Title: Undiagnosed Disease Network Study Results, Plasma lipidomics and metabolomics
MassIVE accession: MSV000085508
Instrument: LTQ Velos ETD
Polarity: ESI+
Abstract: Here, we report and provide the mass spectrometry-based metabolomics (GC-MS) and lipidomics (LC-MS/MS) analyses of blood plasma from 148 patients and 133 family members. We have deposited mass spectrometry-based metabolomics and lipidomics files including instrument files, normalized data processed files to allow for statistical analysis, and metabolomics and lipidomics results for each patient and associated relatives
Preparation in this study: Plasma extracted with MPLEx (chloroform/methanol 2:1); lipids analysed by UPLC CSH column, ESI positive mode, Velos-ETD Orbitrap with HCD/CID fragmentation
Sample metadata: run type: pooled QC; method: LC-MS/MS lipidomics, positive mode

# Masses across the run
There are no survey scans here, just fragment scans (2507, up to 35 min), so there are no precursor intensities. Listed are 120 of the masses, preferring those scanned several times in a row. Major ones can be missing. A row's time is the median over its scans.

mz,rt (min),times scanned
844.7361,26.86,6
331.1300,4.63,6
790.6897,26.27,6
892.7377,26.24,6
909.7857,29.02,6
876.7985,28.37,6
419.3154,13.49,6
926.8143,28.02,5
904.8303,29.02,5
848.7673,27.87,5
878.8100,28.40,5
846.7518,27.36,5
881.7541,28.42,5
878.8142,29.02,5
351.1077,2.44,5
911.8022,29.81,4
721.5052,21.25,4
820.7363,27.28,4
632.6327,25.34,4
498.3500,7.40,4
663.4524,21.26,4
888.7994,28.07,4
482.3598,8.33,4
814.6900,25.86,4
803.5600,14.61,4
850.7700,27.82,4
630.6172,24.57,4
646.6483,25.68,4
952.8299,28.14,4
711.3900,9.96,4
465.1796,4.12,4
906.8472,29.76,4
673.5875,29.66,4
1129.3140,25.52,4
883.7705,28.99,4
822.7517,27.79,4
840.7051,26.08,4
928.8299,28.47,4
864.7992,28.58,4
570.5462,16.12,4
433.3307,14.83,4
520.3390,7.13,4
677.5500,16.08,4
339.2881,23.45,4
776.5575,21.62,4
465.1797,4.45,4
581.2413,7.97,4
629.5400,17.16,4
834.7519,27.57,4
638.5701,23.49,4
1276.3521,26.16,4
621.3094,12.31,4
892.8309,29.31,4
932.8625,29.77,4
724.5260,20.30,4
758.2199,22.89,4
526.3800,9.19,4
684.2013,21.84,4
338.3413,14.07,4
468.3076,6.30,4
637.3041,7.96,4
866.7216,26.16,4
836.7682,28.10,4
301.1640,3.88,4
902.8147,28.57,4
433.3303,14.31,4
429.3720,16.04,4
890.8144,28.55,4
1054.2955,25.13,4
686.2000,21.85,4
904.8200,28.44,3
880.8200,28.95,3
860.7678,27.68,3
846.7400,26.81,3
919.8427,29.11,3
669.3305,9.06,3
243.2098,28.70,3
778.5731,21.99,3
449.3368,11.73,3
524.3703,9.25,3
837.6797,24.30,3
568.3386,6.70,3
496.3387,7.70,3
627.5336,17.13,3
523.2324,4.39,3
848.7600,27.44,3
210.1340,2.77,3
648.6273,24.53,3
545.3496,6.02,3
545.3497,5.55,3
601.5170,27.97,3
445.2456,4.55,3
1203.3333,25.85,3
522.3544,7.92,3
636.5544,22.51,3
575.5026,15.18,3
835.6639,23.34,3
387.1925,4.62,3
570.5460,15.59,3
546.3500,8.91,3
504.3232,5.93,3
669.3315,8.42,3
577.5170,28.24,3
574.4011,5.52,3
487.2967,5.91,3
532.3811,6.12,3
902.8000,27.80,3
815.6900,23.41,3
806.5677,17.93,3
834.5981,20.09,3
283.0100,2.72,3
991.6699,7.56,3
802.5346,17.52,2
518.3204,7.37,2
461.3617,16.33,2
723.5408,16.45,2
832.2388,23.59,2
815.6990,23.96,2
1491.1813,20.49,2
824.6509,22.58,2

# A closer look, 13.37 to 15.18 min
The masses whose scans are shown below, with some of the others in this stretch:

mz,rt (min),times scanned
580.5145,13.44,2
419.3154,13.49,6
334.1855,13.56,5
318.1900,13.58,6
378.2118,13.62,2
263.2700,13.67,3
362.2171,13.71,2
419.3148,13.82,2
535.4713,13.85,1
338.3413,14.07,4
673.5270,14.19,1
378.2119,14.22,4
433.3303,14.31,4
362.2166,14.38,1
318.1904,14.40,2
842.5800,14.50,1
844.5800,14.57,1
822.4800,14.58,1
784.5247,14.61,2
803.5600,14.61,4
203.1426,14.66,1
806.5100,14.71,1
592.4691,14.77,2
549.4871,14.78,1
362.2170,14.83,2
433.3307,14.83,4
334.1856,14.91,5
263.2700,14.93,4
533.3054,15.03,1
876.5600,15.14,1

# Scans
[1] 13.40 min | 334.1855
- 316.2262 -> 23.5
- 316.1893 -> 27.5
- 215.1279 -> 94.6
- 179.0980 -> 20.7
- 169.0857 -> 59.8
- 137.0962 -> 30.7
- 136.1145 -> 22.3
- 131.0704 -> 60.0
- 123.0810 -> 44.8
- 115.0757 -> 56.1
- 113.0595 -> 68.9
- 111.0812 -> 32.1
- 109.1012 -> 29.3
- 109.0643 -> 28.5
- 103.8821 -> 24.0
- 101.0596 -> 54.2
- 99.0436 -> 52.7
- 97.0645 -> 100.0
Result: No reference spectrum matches. Candidate ion formulas, none certain: C15H28NO7+, score 0.46. Low-mass fragments fit 131.0704 C6H11O3+, 115.0757 C6H11O2+, 113.0595 C6H9O2+, 101.0596 C5H9O2+, 97.0645 C6H9O+.

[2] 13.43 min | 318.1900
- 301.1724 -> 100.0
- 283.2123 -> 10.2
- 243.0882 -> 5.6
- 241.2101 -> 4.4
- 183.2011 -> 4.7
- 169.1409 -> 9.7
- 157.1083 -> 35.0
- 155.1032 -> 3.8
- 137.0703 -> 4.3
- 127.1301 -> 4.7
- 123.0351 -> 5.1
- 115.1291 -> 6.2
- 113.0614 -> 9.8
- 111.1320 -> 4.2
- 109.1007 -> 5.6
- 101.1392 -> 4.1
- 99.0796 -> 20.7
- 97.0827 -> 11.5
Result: The ion is C15H28NO6+. A better scan would help confirm this. Some main peaks are unassigned, so the spectrum may be mixed.

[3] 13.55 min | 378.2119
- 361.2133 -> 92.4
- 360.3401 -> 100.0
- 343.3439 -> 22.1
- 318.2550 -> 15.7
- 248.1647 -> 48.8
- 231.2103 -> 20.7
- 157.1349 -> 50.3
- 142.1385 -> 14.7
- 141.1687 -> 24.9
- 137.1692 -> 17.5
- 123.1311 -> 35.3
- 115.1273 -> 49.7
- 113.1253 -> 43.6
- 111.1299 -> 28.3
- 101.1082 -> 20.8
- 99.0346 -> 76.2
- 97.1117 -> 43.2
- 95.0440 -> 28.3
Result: Tentative composition C17H32NO8+. A better scan would help confirm this.

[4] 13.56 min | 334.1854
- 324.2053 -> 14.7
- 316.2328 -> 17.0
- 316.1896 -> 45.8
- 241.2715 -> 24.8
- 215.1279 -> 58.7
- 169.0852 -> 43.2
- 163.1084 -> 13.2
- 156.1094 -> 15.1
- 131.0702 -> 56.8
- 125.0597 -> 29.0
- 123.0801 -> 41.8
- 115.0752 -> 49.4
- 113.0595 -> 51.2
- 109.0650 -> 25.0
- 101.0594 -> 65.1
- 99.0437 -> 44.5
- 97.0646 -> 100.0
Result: Tentative composition C15H28NO7+. This spectrum alone may not be enough to confirm it. Confidence 0.78.

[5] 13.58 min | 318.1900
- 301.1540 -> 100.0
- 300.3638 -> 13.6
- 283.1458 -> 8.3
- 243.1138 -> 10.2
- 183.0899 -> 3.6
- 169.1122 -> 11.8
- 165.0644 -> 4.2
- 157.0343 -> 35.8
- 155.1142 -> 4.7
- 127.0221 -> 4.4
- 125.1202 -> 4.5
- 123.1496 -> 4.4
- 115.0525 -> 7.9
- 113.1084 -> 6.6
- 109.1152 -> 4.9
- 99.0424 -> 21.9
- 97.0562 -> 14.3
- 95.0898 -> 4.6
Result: The ion is C15H28NO6+. A better scan would help confirm this.

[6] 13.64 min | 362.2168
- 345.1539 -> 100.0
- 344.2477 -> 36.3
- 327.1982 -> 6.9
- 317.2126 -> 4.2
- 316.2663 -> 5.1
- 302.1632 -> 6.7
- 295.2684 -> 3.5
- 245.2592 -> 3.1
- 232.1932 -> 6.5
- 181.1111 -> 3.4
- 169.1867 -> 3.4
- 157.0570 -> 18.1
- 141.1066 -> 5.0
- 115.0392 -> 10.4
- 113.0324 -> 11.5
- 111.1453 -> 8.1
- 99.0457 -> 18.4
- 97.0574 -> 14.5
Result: The ion is C17H32NO7+. A better scan would help confirm this.

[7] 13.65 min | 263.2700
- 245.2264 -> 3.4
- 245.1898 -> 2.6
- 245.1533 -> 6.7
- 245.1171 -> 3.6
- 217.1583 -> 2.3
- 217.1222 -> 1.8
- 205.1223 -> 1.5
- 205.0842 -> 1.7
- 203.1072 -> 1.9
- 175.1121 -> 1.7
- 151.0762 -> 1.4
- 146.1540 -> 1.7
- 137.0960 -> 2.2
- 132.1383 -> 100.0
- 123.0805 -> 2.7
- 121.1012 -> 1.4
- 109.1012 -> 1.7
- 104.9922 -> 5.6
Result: Tentative composition C14H35N2O2+. Confidence 0.74.

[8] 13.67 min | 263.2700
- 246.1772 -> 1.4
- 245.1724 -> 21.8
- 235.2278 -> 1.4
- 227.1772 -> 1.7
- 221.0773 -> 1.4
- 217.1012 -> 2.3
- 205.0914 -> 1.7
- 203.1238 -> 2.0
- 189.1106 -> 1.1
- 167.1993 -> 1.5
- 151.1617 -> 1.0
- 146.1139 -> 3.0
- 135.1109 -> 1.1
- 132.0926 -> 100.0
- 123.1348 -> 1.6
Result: Tentative composition C14H35N2O2+. A better scan would help confirm this.

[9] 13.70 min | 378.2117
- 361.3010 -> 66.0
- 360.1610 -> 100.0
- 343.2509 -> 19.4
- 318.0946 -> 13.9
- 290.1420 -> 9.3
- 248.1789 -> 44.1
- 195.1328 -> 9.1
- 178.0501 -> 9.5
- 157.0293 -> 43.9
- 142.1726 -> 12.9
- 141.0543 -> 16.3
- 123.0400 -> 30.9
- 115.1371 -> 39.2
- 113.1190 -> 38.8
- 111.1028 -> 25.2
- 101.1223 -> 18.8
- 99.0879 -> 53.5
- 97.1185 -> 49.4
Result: Tentative composition C17H32NO8+. A better scan would help confirm this.

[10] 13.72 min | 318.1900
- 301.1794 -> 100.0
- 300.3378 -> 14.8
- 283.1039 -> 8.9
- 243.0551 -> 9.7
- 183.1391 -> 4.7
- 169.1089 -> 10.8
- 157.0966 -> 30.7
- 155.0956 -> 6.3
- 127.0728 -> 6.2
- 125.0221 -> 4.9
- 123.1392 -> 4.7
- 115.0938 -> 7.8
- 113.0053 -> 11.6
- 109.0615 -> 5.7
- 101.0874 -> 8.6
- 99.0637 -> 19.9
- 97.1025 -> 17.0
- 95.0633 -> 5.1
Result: The ion is C15H28NO6+. A better scan would help confirm this. Some main peaks are unassigned, so the spectrum may be mixed.

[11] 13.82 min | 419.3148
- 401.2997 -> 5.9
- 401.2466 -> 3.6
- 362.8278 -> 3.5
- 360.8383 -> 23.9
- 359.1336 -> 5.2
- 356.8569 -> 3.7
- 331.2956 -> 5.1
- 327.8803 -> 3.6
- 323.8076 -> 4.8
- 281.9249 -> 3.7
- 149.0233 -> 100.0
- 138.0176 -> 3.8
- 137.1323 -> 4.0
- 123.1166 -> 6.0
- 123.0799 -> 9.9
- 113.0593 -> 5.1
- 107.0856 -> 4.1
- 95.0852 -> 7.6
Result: The ion is C26H43O4+. A better scan would help confirm this. Confidence 0.96.

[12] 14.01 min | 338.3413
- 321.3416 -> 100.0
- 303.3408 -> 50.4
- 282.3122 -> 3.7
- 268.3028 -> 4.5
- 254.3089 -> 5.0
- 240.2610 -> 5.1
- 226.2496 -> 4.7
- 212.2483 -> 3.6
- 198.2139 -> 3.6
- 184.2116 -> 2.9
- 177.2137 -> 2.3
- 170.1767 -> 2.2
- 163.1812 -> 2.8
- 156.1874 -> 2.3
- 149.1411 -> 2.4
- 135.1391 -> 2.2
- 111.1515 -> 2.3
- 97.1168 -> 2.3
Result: Tentative composition C22H44NO+. A better scan would help confirm this.

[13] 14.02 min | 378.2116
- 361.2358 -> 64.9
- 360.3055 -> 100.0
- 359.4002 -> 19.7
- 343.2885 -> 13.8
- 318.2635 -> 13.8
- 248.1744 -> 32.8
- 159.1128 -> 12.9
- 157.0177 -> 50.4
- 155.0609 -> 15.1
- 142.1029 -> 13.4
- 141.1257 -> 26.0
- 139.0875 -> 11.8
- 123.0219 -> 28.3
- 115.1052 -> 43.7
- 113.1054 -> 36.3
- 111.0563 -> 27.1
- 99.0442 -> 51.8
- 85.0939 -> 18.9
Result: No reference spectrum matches. Formula: undetermined. Low-mass fragments fit 159.1128 C7H15N2O2+, 99.0442 C5H7O2+.

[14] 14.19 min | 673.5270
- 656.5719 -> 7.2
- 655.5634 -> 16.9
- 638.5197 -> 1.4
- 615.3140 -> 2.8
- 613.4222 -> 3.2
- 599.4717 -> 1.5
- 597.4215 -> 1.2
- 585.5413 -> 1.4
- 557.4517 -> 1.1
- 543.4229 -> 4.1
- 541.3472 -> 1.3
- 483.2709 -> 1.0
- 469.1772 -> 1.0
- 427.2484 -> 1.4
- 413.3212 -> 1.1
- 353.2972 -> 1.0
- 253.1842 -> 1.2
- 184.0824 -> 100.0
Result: The ion is C37H74N2O6P+. A better scan would help confirm this.

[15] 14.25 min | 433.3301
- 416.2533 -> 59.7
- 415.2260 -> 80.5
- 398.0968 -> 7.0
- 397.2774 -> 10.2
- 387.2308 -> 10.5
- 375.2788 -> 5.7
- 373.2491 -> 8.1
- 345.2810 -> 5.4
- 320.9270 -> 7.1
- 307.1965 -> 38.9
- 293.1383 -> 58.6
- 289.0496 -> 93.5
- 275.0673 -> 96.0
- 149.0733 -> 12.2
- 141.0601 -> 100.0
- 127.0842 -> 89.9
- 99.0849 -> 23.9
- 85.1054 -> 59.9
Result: Tentative composition C27H45O4+. A better scan would help confirm this. Some main peaks are unassigned, so the spectrum may be mixed.

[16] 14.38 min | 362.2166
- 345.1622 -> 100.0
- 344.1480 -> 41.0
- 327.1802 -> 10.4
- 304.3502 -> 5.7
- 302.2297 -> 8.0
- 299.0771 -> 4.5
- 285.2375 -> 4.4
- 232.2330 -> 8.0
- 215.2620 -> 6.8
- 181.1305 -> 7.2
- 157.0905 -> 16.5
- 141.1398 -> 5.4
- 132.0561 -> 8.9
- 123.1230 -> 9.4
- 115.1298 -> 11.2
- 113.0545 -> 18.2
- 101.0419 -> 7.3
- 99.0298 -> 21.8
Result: The ion is C17H32NO7+. A better scan would help confirm this.

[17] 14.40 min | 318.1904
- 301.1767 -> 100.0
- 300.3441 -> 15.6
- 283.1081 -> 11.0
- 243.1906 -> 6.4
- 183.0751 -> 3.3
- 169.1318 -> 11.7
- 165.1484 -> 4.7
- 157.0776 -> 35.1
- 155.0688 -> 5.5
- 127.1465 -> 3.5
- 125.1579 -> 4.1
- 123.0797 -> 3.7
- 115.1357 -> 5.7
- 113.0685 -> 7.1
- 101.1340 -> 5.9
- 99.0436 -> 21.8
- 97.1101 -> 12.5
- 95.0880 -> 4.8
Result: The ion is C15H28NO6+. A better scan would help confirm this. Some main peaks are unassigned, so the spectrum may be mixed.

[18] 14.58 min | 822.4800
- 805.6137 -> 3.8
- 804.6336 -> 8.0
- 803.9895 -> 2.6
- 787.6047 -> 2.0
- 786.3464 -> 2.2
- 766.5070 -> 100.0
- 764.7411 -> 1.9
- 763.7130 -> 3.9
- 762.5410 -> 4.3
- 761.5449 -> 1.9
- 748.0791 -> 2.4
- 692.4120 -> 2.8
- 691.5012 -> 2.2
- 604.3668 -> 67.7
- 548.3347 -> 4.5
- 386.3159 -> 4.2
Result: Tentative composition C48H69KN3O6+. Another ion of the same compound would help confirm this.

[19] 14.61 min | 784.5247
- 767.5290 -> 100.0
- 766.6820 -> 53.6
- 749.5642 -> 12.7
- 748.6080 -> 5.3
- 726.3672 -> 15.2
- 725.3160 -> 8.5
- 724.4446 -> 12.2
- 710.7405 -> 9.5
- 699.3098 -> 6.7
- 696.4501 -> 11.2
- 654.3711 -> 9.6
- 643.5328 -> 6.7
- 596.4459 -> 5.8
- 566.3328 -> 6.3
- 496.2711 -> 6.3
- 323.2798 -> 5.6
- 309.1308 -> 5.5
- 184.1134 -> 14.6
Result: Tentative composition C46H75NO7P+. A better scan would help confirm this.

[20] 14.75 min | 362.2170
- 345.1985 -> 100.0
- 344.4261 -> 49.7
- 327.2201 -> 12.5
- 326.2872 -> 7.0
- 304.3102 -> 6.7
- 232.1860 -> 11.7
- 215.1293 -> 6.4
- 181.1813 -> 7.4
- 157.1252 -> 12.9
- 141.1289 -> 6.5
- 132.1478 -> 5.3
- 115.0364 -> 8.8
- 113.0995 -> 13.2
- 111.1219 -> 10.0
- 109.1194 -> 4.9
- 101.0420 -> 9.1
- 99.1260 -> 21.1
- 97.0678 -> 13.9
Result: The ion is C17H32NO7+. A better scan would help confirm this.

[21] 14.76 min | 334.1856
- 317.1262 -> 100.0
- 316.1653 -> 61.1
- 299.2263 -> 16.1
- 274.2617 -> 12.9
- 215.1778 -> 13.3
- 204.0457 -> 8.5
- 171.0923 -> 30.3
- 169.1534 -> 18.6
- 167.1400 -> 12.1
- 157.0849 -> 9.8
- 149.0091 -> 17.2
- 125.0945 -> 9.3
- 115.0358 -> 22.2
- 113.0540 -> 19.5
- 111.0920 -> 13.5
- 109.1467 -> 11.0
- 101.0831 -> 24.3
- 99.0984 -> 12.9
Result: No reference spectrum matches. Formula: undetermined. Low-mass fragments fit 111.0920 C6H11N2+.

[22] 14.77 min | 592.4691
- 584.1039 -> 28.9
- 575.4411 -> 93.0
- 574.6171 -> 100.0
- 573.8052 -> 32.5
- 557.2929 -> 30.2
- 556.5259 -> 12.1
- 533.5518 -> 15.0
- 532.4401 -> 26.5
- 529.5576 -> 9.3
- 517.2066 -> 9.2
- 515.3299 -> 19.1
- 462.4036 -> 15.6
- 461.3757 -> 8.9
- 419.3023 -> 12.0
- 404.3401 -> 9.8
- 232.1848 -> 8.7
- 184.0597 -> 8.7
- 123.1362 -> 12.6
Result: The ion is C32H67NO6P+. A better scan would help confirm this.

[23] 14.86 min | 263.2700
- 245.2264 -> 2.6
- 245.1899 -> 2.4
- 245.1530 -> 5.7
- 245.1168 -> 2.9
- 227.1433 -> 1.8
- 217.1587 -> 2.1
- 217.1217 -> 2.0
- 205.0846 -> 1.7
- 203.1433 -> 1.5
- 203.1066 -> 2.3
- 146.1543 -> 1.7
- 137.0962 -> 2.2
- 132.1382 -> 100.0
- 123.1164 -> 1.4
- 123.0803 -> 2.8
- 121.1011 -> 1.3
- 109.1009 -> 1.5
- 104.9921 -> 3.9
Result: Tentative composition C14H35N2O2+. Confidence 0.74.

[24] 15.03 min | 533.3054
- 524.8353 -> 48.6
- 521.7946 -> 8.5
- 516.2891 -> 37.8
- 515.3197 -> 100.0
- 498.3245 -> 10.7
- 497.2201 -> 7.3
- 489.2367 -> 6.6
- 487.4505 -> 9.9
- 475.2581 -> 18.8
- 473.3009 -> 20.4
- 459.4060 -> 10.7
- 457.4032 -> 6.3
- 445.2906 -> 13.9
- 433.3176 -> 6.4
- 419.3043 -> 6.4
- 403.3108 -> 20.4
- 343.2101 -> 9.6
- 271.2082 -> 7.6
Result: Tentative composition C28H46NaO8+. A better scan would help confirm this.

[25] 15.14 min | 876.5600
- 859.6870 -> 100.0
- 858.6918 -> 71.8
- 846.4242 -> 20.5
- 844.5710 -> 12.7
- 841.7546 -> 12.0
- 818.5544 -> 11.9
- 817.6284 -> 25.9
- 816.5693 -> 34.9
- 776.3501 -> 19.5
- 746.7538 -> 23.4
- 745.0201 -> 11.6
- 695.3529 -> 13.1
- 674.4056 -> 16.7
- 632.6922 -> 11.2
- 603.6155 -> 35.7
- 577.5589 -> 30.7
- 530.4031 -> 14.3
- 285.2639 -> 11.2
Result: Tentative composition C45H83NO13P+. Another ion of the same compound would help confirm this.

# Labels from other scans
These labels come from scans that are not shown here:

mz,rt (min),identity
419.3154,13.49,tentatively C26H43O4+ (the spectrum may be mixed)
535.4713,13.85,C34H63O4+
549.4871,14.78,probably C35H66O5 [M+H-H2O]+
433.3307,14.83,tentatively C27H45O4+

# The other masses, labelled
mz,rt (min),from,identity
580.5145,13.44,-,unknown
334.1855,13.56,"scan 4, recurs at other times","tentatively C15H28NO7+ (perhaps background, or a peak's tail)"
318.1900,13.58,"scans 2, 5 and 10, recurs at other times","probably C15H28NO6+ (the spectrum may be mixed) (perhaps background, or a peak's tail)"
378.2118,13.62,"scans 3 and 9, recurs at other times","tentatively C17H32NO8+ (perhaps background, or a peak's tail)"
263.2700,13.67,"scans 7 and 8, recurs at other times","tentatively C14H35N2O2+ (perhaps background, or a peak's tail)"
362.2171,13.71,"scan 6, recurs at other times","probably C17H32NO7+ (perhaps background, or a peak's tail)"
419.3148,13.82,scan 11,probably C26H43O4+
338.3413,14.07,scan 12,tentatively C22H44NO+
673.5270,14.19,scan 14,probably C37H74N2O6P+
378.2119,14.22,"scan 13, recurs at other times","unknown (perhaps background, or a peak's tail)"
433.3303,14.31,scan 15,tentatively C27H45O4+ (the spectrum may be mixed)
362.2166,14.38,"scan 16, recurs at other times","probably C17H32NO7+ (perhaps background, or a peak's tail)"
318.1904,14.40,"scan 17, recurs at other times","probably C15H28NO6+ (the spectrum may be mixed) (perhaps background, or a peak's tail)"
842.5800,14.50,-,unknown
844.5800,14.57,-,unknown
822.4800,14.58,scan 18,tentatively C48H69KN3O6+
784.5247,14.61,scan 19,tentatively C46H75NO7P+
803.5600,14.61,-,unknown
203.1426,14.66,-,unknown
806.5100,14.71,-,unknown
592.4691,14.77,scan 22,probably C32H67NO6P+
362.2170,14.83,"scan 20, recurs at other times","probably C17H32NO7+ (perhaps background, or a peak's tail)"
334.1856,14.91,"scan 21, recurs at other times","unknown (perhaps background, or a peak's tail)"
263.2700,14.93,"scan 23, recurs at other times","tentatively C14H35N2O2+ (perhaps background, or a peak's tail)"
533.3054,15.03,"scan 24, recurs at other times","tentatively C28H46NaO8+ (perhaps background, or a peak's tail)"
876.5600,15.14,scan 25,tentatively C45H83NO13P+